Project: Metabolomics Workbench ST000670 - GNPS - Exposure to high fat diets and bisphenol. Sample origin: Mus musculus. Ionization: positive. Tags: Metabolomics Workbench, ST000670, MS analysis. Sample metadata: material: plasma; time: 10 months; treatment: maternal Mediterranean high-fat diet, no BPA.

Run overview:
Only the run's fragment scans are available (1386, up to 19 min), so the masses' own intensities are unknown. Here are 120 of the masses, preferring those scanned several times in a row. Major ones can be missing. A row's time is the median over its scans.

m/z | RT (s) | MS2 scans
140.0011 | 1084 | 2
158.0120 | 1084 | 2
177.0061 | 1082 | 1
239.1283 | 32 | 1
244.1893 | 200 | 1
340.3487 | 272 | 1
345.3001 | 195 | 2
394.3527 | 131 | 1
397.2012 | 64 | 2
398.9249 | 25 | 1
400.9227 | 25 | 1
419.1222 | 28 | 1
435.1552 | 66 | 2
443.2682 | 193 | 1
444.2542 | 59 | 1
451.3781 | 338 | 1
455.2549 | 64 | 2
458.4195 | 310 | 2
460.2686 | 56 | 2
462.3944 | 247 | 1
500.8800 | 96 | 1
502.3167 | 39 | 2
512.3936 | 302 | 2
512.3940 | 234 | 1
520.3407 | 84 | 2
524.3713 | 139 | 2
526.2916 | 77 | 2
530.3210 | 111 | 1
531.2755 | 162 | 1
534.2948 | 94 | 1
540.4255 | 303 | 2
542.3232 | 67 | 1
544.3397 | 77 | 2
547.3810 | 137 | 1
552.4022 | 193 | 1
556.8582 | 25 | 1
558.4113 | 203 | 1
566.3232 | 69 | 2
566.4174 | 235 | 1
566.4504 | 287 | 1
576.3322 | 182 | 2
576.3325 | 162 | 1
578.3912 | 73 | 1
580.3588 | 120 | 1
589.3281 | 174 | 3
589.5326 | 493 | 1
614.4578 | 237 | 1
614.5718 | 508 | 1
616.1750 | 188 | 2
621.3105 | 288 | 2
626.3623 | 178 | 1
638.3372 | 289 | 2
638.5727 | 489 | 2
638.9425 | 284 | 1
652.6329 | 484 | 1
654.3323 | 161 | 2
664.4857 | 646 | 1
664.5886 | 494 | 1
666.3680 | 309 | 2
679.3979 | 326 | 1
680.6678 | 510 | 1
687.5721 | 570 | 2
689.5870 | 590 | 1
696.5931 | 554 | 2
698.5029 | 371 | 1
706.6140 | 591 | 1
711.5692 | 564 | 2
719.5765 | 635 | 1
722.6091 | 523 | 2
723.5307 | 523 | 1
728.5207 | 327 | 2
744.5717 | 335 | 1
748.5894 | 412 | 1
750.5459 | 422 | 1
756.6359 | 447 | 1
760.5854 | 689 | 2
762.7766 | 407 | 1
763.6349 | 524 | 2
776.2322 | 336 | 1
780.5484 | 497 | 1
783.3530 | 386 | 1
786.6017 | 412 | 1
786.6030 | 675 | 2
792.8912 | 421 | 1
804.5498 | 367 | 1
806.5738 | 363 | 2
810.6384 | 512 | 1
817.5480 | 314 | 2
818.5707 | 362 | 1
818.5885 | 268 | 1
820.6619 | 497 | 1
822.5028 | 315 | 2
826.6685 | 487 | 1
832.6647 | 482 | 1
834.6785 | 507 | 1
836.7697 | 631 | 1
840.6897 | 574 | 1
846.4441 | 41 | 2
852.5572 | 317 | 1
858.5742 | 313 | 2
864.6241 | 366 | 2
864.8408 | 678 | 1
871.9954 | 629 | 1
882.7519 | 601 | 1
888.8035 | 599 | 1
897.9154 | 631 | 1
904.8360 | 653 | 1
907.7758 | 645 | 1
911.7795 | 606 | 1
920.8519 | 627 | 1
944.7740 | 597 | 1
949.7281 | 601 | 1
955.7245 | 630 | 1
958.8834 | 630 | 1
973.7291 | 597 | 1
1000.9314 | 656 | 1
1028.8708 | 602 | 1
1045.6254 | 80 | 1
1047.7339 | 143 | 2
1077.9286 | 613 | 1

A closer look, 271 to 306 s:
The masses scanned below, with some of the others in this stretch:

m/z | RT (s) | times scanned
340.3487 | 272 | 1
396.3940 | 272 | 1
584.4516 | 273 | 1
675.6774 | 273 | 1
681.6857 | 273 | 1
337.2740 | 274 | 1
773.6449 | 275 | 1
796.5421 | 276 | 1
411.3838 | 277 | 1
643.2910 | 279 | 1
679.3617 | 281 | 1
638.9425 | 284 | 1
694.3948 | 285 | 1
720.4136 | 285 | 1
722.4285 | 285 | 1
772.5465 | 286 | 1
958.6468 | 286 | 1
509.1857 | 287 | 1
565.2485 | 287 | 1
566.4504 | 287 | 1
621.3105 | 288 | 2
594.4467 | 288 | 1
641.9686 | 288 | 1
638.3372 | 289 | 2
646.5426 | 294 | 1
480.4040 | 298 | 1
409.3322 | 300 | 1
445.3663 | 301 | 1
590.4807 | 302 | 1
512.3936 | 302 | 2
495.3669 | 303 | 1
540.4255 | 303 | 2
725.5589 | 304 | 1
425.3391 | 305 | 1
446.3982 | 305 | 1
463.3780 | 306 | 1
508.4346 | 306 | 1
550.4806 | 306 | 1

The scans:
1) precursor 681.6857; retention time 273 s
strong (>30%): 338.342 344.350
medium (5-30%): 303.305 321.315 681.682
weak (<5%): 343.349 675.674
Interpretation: Candidate ion formulas, none certain: C43H89N2O3+, score 0.73. If right, neutral C43H88N2O3, [M+H]+. If C43H89N2O3+: assigned ions: 344.350 C21H46NO2+, 338.342 C22H44NO+, 321.315 C22H41O+, 303.305 C22H39+.

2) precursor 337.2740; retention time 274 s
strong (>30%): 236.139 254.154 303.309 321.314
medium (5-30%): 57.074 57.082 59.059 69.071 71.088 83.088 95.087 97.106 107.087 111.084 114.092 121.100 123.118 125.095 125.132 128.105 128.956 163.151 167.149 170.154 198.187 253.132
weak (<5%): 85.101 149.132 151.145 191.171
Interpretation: Small ions: 125.132 C9H17+, 123.118 C9H15+, 107.087 C8H11+, 95.087 C7H11+, 69.071 C5H9+, 59.059 C2H7N2+.

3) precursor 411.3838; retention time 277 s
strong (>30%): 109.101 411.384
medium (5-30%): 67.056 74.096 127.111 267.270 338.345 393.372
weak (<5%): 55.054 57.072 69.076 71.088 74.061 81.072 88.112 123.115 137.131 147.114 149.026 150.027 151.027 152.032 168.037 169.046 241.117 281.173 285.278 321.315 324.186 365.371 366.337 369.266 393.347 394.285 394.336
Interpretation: Ion formula probably C26H51O3+. This ion alone may not settle the call. Confidence 0.70.
Peak formulas, by exact mass:
- 411.384 = C26H51O3+ (precursor)
- 393.372 = C26H49O2+ loss of H2O
- 267.270 = C18H35O+
- 127.111 = C8H15O+
- 109.101 = C8H13+

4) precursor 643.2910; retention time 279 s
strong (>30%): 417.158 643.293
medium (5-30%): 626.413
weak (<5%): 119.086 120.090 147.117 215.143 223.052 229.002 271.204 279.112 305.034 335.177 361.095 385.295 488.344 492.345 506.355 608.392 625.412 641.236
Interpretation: Ion C33H50NaO7P2+, likely [M+Na]+ of C33H50O7P2; structure open. This ion alone may not settle the call. Confidence 0.85.
Peak formulas, by exact mass:
- 643.293 = C33H50NaO7P2+ (precursor)
- 119.086 = C9H11+

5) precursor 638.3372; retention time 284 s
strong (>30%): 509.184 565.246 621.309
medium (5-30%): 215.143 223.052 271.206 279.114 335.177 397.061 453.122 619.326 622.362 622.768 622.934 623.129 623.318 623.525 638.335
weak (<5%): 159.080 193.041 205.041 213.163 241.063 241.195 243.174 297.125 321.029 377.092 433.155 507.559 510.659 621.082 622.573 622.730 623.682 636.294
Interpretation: Ion formula probably C33H54NO7P2+. Confidence 0.59.
Peak formulas, by exact mass:
- 638.335 = C33H54NO7P2+ (precursor)
- 621.309 = C33H51O7P2+ loss of NH3
- 565.246 = C29H43O7P2+ loss of C4H11N
- 509.184 = C25H35O7P2+
- 453.122 = C21H27O7P2+
- 433.155 = C19H31O7P2+
- 397.061 = C17H19O7P2+
- 271.206 = C19H27O+
- 215.143 = C15H19O+
Structure candidates for C33H50O7P2 [M+NH4]+, most likely first:
- 39% CC(C)(C)c1ccc(OP2OCC3(CO2)COP(=O)(Oc2ccc(C(C)(C)C)cc2C(C)(C)C)OC3)c(C(C)(C)C)c1
- 61% other

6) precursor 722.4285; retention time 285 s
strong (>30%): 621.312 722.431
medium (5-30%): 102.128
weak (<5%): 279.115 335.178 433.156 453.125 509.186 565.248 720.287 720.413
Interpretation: Candidate ion formulas, none certain: C42H60NO9+, score 0.10. Small ions: 102.128 C6H16N+.

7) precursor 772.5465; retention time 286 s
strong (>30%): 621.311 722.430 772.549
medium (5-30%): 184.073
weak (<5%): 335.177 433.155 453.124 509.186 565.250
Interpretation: Ion formula probably C42H79NO9P+. This scan alone may not settle the call.

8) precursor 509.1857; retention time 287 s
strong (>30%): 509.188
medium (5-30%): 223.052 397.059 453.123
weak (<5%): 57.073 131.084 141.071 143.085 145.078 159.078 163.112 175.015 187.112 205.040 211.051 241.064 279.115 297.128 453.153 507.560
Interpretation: Likely metal adduct ion. Confidence 0.66.

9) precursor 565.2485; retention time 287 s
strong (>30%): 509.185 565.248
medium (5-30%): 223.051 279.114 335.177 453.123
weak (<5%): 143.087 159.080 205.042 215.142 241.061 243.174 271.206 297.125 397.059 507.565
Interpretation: Ion formula probably C29H43O7P2+. Confidence 0.58.
Peak formulas, by exact mass:
- 565.248 = C29H43O7P2+ (precursor)
- 509.185 = C25H35O7P2+ loss of C4H8
- 453.123 = C21H27O7P2+
- 397.059 = C17H19O7P2+
- 271.206 = C19H27O+
- 215.142 = C15H19O+

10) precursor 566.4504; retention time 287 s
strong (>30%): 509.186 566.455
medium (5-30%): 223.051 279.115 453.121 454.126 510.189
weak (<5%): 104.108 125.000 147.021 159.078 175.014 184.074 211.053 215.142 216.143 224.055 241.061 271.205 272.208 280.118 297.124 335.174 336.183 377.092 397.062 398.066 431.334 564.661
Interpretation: Ion formula probably C30H65NO6P+.

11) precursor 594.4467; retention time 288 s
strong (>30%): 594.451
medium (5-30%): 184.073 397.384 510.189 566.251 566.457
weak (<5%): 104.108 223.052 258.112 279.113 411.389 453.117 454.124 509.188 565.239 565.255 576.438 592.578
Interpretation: A weak lead: PC O-23:0, C31H64NO7P, [M+H]+. This scan alone may not settle the call. Confidence 0.69.
Peak formulas, by exact mass:
- 594.451 = C31H65NO7P+ (precursor)
- 576.438 = C31H63NO6P+ loss of H2O
- 566.457 = C30H65NO6P+ loss of CO
- 397.384 = C29H49+
- 223.052 = C11H12O3P+
- 184.073 = C5H15NO4P+
- 104.108 = C5H14NO+

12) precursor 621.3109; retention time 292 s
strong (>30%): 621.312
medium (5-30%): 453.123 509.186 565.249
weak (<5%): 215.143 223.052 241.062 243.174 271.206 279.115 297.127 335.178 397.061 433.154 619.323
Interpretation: Ion C33H51O7P2+, likely [M+H]+ of C33H50O7P2; structure open. Confidence 0.93. Class: Benzene and substituted derivatives.
Peak formulas, by exact mass:
- 621.312 = C33H51O7P2+ (precursor)
- 565.249 = C29H43O7P2+ loss of C4H8
- 509.186 = C25H35O7P2+
- 453.123 = C21H27O7P2+
- 433.154 = C19H31O7P2+
- 397.061 = C17H19O7P2+
- 271.206 = C19H27O+
- 223.052 = C11H12O3P+
- 215.143 = C15H19O+

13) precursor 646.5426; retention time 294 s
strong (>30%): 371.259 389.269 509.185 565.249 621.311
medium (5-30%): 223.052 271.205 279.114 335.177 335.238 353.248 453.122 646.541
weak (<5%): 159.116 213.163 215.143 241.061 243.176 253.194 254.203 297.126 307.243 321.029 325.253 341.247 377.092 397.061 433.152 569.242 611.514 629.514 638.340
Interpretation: Ion C40H72NO5+, likely [M+NH4]+ of C40H68O5; structure open. Some main peaks are unassigned, so the spectrum may be mixed.

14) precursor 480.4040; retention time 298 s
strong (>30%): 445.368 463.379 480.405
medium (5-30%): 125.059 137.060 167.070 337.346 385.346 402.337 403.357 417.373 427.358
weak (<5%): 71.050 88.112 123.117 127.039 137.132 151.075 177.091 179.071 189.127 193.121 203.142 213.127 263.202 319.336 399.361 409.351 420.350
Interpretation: Ion formula C29H54NO4+; adduct and structure open. Confidence 1.00.
Peak formulas, by exact mass:
- 480.405 = C29H54NO4+ (precursor)
- 463.379 = C29H51O4+ loss of NH3
- 445.368 = C29H49O3+ loss of H2O + NH3
- 427.358 = C29H47O2+ loss of 2 H2O + NH3
- 417.373 = C28H49O2+ loss of CH5NO2
- 403.357 = C27H47O2+ loss of C2H7NO2
- 402.337 = C26H44NO2+
- 399.361 = C28H47O+
- 385.346 = C27H45O+
- 337.346 = C23H45O+
- 167.070 = C9H11O3+
- 137.060 = C8H9O2+
- 125.059 = C7H9O2+

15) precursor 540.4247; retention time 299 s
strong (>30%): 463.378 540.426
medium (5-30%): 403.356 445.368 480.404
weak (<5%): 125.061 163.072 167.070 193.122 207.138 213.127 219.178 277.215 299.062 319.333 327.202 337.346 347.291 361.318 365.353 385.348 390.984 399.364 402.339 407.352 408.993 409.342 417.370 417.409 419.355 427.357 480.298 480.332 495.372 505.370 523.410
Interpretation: Ion formula probably C31H58NO6+. Confidence 0.53.
Peak formulas, by exact mass:
- 540.426 = C31H58NO6+ (precursor)
- 495.372 = C29H51O6+ loss of C2H7N
- 480.404 = C29H54NO4+ loss of C2H4O2
- 463.378 = C29H51O4+ loss of C2H7NO2
- 445.368 = C29H49O3+
- 427.357 = C29H47O2+
- 417.409 = C29H53O+
- 417.370 = C28H49O2+
- 403.356 = C27H47O2+
- 399.364 = C28H47O+
- 337.346 = C23H45O+
- 167.070 = C9H11O3+

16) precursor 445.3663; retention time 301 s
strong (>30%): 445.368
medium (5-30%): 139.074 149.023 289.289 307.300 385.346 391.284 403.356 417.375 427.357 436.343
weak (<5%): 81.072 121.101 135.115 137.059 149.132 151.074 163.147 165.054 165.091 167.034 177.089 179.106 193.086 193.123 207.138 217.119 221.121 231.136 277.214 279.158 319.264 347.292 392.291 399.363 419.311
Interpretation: Ion formula C29H49O3+; adduct and structure open. This scan alone may not settle the call. Confidence 0.96.
Peak formulas, by exact mass:
- 445.368 = C29H49O3+ (precursor)
- 427.357 = C29H47O2+ loss of H2O
- 417.375 = C28H49O2+ loss of CO
- 403.356 = C27H47O2+ loss of C2H2O
- 399.363 = C28H47O+ loss of CH2O2
- 385.346 = C27H45O+ loss of C2H4O2
- 347.292 = C23H39O2+ loss of C6H10O
- 319.264 = C21H35O2+
- 307.300 = C21H39O+
- 289.289 = C21H37+
- 277.214 = C18H29O2+
- 231.136 = C15H19O2+
- 207.138 = C13H19O2+
- 193.123 = C12H17O2+
- 193.086 = C11H13O3+
- 179.106 = C11H15O2+
- 165.091 = C10H13O2+
- 165.054 = C9H9O3+
- 163.147 = C12H19+
- 149.132 = C11H17+
- 149.023 = C8H5O3+
- 139.074 = C8H11O2+
- 137.059 = C8H9O2+
- 121.101 = C9H13+

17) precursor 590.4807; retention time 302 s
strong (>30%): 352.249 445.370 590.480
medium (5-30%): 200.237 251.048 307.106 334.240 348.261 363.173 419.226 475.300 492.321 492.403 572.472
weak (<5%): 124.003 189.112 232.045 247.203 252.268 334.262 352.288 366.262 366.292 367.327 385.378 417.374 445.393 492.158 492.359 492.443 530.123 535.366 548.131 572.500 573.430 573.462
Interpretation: Ion formula probably C33H68NO5S+. Confidence 0.58.
Peak formulas, by exact mass:
- 590.480 = C33H68NO5S+ (precursor)
- 572.472 = C33H66NO4S+ loss of H2O
- 492.443 = C31H58NO3+
- 445.370 = C26H53O3S+
- 352.249 = C17H38NO4S+
- 334.262 = C17H36NO5+
- 334.240 = C17H36NO3S+
- 252.268 = C17H34N+
- 200.237 = C13H30N+
Structure candidates for C33H67NO5S [M+H]+, most likely first:
- 32% 2-(hexadecanoylamino)-3-hydroxyheptadecane-1-sulfonic acid, CCCCCCCCCCCCCCCC(=O)NC(CS(=O)(=O)O)C(O)CCCCCCCCCCCCCC
- 5% 3-hydroxy-2-(pentadecanoylamino)octadecane-1-sulfonic acid, CCCCCCCCCCCCCCCC(O)C(CS(=O)(=O)O)NC(=O)CCCCCCCCCCCCCC
- 63% other

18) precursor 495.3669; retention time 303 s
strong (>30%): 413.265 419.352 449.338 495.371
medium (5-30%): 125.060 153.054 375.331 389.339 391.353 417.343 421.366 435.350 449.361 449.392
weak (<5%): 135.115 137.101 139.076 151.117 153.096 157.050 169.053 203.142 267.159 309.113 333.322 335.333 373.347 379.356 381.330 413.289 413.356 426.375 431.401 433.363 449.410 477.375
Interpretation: Unassigned.

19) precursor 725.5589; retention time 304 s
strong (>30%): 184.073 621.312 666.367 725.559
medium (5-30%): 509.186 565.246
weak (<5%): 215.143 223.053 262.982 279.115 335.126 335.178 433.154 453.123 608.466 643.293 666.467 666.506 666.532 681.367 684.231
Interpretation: Ion formula probably C41H78N2O6P+. Some main peaks are unassigned, so the spectrum may be mixed.

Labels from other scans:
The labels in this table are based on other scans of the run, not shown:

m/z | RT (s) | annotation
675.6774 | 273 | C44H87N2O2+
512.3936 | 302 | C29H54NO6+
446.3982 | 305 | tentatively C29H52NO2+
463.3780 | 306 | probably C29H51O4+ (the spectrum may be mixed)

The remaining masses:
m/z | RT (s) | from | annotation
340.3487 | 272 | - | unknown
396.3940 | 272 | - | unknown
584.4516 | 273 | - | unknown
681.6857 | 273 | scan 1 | unknown
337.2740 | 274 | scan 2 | unknown
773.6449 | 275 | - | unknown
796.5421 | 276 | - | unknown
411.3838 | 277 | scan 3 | tentatively C26H51O3+
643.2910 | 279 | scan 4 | probably C33H50O7P2 [M+Na]+
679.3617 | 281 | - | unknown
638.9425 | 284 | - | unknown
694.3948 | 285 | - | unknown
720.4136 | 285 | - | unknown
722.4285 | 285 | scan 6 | unknown
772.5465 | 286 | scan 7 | tentatively C42H79NO9P+
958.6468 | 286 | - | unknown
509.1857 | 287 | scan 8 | probably a metal adduct ion
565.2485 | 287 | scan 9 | tentatively C29H43O7P2+
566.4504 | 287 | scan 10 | tentatively C30H65NO6P+
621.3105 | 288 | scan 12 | probably C33H50O7P2 [M+H]+
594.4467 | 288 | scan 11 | tentatively PC O-23:0, C31H64NO7P [M+H]+
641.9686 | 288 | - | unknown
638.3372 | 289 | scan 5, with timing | probably [M+NH4]+ of the molecule that gives 621.3105 (C33H50O7P2)
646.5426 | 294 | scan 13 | probably C40H68O5 [M+NH4]+ (the spectrum may be mixed)
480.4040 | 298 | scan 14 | C29H54NO4+
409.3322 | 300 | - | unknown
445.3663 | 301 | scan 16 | probably C29H49O3+
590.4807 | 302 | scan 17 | tentatively C33H68NO5S+
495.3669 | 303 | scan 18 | unknown
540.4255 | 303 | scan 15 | tentatively C31H58NO6+
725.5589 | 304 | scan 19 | tentatively C41H78N2O6P+ (the spectrum may be mixed)
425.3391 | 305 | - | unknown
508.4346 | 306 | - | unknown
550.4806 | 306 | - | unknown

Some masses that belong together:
- At 288 s, 2 masses probably come from one molecule, C33H50O7P2: 621.3105 [M+H]+ and 638.3372 [M+NH4]+.